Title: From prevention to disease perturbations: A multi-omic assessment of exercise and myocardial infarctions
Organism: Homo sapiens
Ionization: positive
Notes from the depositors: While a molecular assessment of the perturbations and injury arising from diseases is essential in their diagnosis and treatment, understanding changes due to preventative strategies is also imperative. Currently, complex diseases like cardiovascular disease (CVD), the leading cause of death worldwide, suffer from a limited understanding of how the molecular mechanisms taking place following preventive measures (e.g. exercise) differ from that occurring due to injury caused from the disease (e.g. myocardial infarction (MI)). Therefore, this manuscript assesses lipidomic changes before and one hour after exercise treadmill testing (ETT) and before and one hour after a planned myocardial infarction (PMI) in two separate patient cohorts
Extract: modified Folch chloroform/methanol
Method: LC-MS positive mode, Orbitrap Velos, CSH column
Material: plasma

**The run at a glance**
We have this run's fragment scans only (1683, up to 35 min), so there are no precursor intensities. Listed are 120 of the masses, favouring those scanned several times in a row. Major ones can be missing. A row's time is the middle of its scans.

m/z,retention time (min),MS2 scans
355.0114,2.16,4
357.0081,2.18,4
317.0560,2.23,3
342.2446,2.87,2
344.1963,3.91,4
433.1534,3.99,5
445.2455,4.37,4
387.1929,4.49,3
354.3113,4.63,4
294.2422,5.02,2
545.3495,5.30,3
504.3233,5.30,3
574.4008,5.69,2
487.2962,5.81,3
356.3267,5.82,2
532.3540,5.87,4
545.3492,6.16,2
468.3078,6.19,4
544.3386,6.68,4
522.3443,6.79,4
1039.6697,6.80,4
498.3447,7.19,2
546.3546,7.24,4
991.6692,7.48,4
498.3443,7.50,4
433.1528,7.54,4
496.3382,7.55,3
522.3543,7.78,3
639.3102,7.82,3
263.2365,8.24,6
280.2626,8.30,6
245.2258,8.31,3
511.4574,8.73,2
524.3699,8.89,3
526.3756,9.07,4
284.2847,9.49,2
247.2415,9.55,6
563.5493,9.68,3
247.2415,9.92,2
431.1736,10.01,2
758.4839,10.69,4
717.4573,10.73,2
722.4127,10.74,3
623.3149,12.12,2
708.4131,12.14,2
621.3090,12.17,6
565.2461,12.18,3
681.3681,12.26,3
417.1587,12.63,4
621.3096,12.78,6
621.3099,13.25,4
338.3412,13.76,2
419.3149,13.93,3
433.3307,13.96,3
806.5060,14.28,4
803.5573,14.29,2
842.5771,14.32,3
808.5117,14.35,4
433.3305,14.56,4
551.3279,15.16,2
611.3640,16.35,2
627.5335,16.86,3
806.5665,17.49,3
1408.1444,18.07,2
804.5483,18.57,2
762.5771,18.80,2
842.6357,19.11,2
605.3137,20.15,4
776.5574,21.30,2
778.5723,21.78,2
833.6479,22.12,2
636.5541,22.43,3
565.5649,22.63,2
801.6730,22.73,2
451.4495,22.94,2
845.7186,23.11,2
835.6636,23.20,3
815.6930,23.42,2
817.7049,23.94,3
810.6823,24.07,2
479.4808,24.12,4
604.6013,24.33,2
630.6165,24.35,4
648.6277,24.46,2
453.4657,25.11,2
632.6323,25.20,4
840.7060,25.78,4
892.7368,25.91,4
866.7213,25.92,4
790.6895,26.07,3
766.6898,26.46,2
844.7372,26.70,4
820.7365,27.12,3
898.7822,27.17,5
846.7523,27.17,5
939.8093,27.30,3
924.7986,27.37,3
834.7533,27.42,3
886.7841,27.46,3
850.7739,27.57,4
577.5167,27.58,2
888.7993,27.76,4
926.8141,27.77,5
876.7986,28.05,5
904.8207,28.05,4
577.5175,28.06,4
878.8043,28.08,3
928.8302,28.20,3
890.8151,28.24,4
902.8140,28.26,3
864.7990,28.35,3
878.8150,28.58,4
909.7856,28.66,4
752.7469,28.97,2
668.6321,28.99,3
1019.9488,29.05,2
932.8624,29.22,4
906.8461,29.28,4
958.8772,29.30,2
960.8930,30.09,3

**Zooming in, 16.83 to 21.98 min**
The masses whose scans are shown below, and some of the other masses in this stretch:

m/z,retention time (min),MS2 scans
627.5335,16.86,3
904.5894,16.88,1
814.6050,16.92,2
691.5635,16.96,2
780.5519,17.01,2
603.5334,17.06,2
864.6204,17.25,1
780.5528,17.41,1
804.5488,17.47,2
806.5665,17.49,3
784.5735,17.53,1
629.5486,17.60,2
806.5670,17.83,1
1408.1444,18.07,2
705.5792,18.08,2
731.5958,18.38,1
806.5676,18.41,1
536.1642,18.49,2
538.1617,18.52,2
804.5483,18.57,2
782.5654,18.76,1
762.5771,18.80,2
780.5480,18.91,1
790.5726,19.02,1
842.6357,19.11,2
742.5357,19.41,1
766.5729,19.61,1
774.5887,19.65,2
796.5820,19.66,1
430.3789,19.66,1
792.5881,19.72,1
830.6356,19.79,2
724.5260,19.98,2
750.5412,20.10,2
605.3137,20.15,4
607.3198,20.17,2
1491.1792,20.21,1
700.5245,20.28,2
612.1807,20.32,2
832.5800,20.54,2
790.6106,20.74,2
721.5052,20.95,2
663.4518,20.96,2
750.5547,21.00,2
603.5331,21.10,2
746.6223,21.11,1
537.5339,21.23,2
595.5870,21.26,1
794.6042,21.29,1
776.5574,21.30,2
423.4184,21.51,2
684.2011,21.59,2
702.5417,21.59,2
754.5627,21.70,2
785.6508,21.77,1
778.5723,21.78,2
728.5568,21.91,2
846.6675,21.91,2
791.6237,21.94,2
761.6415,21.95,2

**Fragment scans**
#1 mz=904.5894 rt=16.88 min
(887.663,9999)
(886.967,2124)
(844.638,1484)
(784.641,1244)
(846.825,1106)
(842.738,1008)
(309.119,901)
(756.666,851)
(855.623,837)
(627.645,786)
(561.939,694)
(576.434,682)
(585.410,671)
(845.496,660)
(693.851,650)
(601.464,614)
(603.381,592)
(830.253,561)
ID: Ion formula probably C47H87NO13P+. Some main peaks are unassigned, so the spectrum may be mixed.

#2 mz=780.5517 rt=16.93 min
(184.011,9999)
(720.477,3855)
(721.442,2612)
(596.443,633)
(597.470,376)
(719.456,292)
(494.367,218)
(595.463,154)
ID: Ion formula probably C44H79NO8P+.

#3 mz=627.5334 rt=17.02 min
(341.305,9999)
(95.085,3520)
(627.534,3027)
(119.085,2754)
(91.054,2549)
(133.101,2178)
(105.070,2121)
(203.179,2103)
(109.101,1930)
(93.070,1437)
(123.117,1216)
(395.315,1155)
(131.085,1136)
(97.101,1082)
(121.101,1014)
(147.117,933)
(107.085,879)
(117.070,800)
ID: Ion formula probably C41H71O4+.
Peaks: 91.054 C7H7+ | 93.070 C7H9+ | 95.085 C7H11+ | 97.101 C7H13+ | 105.070 C8H9+ | 107.085 C8H11+ | 109.101 C8H13+ | 117.070 C9H9+ | 119.085 C9H11+ | 121.101 C9H13+ | 123.117 C9H15+ | 131.085 C10H11+ | 133.101 C10H13+ | 147.117 C11H15+ | 203.179 C15H23+ | 341.305 C21H41O3+ | 395.315 C24H43O4+ | 627.534 precursor

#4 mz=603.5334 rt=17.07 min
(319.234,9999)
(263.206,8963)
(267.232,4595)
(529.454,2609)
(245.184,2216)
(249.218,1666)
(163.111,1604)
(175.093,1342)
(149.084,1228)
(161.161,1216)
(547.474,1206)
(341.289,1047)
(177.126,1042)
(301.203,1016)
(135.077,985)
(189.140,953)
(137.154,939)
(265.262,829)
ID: Ion formula probably C39H71O4+.

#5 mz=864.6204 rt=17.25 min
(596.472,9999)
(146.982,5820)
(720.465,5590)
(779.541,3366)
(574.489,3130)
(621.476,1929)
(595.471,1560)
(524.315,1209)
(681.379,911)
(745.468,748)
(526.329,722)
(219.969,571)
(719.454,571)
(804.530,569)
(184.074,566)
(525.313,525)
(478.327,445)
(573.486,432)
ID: Ion formula probably C46H90NO11S+. This scan alone may not settle the call.

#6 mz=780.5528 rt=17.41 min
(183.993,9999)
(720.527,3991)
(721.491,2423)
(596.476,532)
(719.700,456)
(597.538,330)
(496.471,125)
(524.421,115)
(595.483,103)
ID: Ion formula probably C44H79NO8P+.

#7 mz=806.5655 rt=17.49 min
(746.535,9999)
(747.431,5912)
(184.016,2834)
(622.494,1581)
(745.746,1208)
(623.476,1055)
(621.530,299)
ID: Ion formula probably C46H81NO8P+. Some main peaks are unassigned, so the spectrum may be mixed.

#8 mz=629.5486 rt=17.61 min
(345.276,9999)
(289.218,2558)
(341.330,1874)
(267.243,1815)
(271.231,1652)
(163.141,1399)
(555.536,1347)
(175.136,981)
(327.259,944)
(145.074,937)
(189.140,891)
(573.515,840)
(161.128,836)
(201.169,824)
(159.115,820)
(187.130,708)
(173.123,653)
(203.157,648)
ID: Ion formula probably C41H73O4+.

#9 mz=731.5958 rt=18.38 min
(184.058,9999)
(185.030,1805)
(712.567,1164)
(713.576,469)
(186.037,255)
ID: Ion formula probably C41H82N2O6P+. What was isolated is the M+2 isotope of that ion.

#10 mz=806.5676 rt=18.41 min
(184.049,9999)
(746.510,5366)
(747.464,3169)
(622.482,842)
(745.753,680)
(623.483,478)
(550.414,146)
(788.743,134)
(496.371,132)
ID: A weak lead: PC 38:6, C46H80NO8P, [M+H]+. Estimated probability 0.57.
Peaks: 623.483 C44H63O2+ | 746.510 C43H73NO7P+ (loss of C3H8O)

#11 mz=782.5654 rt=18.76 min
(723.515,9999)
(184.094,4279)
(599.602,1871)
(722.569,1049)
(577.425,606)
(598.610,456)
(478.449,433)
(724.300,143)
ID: Ion formula probably C42H82NNaO8P+. Estimated probability 0.66.
Peaks: 184.094 C7H15NNaO3+ | 598.610 C38H80NO3+ | 599.602 C41H77NO+• | 722.569 C39H81NO8P+ (loss of C3HNa)

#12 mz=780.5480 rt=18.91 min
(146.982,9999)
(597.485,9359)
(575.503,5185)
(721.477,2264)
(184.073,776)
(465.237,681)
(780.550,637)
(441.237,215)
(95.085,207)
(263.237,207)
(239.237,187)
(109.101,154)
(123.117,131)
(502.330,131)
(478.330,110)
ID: C42H80NNaO8P+; most likely C42H80NO8P as [M+Na]+. No structure assigned. Estimated probability 0.83. Class: Glycerophospholipids.
Peaks: 146.982 C2H5NaO4P+ | 465.237 C23H39NaO6P+ | 721.477 C39H71NaO8P+ (loss of C3H9N) | 780.550 precursor

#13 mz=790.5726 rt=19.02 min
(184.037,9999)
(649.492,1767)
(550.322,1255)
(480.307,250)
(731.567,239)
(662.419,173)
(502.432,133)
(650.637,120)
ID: C46H81NO7P+; most likely C46H80NO7P as [M+H]+. No structure assigned. Estimated probability 0.72.
Peaks: 184.037 C4H11NO5P+ | 649.492 C39H70O5P+

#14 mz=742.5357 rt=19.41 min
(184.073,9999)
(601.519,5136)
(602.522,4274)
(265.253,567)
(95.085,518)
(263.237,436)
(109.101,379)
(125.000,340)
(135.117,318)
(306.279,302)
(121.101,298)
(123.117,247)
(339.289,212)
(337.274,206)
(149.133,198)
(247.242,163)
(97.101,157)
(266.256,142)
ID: Ion formula C41H77NO8P+; adduct and structure open. Estimated probability 0.99.
Peaks: 95.085 C7H11+ | 184.073 C5H15NO4P+ | 263.237 C18H31O+ | 265.253 C18H33O+ | 601.519 C39H69O4+

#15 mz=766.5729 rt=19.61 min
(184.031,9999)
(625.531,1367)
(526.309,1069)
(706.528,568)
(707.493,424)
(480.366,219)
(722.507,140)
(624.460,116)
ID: Ion formula probably C44H81NO7P+. Estimated probability 0.69.
Peaks: 625.531 C38H74O4P+

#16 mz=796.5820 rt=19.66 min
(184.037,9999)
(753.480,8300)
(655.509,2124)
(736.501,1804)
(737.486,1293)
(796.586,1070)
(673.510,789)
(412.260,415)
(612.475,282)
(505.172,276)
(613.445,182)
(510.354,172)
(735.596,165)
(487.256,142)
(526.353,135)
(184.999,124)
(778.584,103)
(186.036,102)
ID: Probably PE 40:4, C45H82NO8P, as [M+H]+. This scan alone may not settle the call. Estimated probability 0.82.
Peaks: 184.037 C4H11NO5P+ | 412.260 C22H39NO4P+ | 736.501 C42H73O8P+• | 796.586 precursor

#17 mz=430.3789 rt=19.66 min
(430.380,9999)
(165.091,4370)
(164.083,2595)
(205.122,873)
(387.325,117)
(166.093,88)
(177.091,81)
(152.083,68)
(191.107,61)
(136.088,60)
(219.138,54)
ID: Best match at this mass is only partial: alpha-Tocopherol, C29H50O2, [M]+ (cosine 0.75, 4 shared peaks).

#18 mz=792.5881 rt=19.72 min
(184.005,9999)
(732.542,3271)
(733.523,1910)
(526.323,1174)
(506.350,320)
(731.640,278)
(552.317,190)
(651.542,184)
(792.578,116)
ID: Ion formula probably C46H83NO7P+. This scan alone may not settle the call. Some main peaks are unassigned, so the spectrum may be mixed.

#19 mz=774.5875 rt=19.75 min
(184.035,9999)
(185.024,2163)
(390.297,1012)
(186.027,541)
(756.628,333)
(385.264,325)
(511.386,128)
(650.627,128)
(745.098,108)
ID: Ion formula probably C46H80NO8+. This scan alone may not settle the call.

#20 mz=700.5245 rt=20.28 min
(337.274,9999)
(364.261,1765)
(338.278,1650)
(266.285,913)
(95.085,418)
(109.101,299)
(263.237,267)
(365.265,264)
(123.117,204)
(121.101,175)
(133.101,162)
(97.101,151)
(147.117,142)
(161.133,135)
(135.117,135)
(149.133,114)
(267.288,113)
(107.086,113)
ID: [M+H]+ of PE O-34:3, C39H74NO7P; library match, given at the level the spectrum supports.
Peaks: 95.085 C7H11+ | 97.101 C7H13+ | 107.086 C8H11+ | 109.101 C8H13+ | 121.101 C9H13+ | 123.117 C9H15+ | 133.101 C10H13+ | 135.117 C10H15+ | 147.117 C11H15+ | 149.133 C11H17+ | 161.133 C12H17+ | 263.237 C18H31O+ | 266.285 C18H36N+ | 337.274 C21H37O3+ | 364.261 C18H39NO4P+

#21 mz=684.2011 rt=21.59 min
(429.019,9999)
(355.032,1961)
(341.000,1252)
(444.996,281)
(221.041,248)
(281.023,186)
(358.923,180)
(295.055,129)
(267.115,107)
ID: Reads as siloxane background ion. This scan alone may not settle the call. Estimated probability 0.93.

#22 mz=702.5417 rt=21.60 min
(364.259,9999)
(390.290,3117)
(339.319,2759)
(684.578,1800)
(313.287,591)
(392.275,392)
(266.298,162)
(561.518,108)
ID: Ion formula C39H77NO7P+; adduct and structure open. This scan alone may not settle the call.

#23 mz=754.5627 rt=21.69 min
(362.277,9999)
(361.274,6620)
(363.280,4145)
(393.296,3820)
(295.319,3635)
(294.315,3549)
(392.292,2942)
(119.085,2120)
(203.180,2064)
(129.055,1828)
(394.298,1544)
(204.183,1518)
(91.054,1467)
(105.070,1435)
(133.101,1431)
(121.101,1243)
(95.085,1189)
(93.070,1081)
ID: By mass alone: 133.101 C10H13+, 129.055 C6H9O3+, 121.101 C9H13+, 119.085 C9H11+, 105.070 C8H9+, 95.085 C7H11+, 93.070 C7H9+, 91.054 C7H7+.

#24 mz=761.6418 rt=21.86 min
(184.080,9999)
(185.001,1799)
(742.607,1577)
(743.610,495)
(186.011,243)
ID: Ion formula probably C43H88N2O6P+. What was isolated is the M+2 isotope of that ion.

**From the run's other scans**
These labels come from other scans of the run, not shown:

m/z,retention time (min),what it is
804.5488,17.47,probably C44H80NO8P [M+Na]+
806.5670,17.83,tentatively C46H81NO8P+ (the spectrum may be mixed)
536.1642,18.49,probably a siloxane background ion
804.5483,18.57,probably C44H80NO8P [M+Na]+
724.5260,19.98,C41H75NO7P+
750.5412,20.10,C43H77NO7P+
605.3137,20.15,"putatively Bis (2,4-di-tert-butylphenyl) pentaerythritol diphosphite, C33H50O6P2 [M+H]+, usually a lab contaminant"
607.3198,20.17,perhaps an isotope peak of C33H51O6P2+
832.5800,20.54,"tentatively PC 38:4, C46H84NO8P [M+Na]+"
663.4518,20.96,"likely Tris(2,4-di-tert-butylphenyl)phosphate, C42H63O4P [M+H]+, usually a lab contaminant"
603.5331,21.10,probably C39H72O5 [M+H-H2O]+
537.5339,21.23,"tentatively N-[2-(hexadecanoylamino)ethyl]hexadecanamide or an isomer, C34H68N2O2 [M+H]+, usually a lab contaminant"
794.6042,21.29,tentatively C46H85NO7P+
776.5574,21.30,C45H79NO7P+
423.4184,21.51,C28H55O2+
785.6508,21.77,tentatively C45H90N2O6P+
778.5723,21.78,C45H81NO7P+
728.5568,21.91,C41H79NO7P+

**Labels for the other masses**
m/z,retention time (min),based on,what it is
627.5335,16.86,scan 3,tentatively C41H71O4+
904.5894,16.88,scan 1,tentatively C47H87NO13P+ (the spectrum may be mixed)
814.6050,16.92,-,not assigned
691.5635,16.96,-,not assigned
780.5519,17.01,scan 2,tentatively C44H79NO8P+
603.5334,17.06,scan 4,tentatively C39H71O4+
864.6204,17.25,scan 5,tentatively C46H90NO11S+
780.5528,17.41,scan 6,tentatively C44H79NO8P+
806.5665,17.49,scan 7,tentatively C46H81NO8P+ (the spectrum may be mixed)
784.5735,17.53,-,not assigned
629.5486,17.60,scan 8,tentatively C41H73O4+
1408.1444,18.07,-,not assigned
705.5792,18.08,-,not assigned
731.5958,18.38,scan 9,perhaps an isotope peak of C41H82N2O6P+
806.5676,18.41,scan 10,"tentatively PC 38:6, C46H80NO8P [M+H]+"
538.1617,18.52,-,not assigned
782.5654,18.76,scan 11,tentatively C42H82NNaO8P+
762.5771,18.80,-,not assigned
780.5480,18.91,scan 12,probably C42H80NO8P [M+Na]+
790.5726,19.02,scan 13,probably C46H80NO7P [M+H]+
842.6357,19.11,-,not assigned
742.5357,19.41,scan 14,C41H77NO8P+
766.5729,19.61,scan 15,tentatively C44H81NO7P+
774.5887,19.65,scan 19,tentatively C46H80NO8+
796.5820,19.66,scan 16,"likely PE 40:4, C45H82NO8P [M+H]+"
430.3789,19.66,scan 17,not assigned
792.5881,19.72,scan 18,tentatively C46H83NO7P+ (the spectrum may be mixed)
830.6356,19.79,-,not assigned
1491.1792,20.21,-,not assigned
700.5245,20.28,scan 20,"putatively PE O-34:3, C39H74NO7P [M+H]+"
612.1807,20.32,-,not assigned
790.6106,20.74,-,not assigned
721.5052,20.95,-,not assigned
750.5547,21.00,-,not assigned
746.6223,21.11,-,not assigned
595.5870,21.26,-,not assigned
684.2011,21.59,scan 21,probably a siloxane background ion
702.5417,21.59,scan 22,probably C39H77NO7P+
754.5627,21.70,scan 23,not assigned
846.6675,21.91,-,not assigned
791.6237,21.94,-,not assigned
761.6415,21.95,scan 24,perhaps an isotope peak of C43H88N2O6P+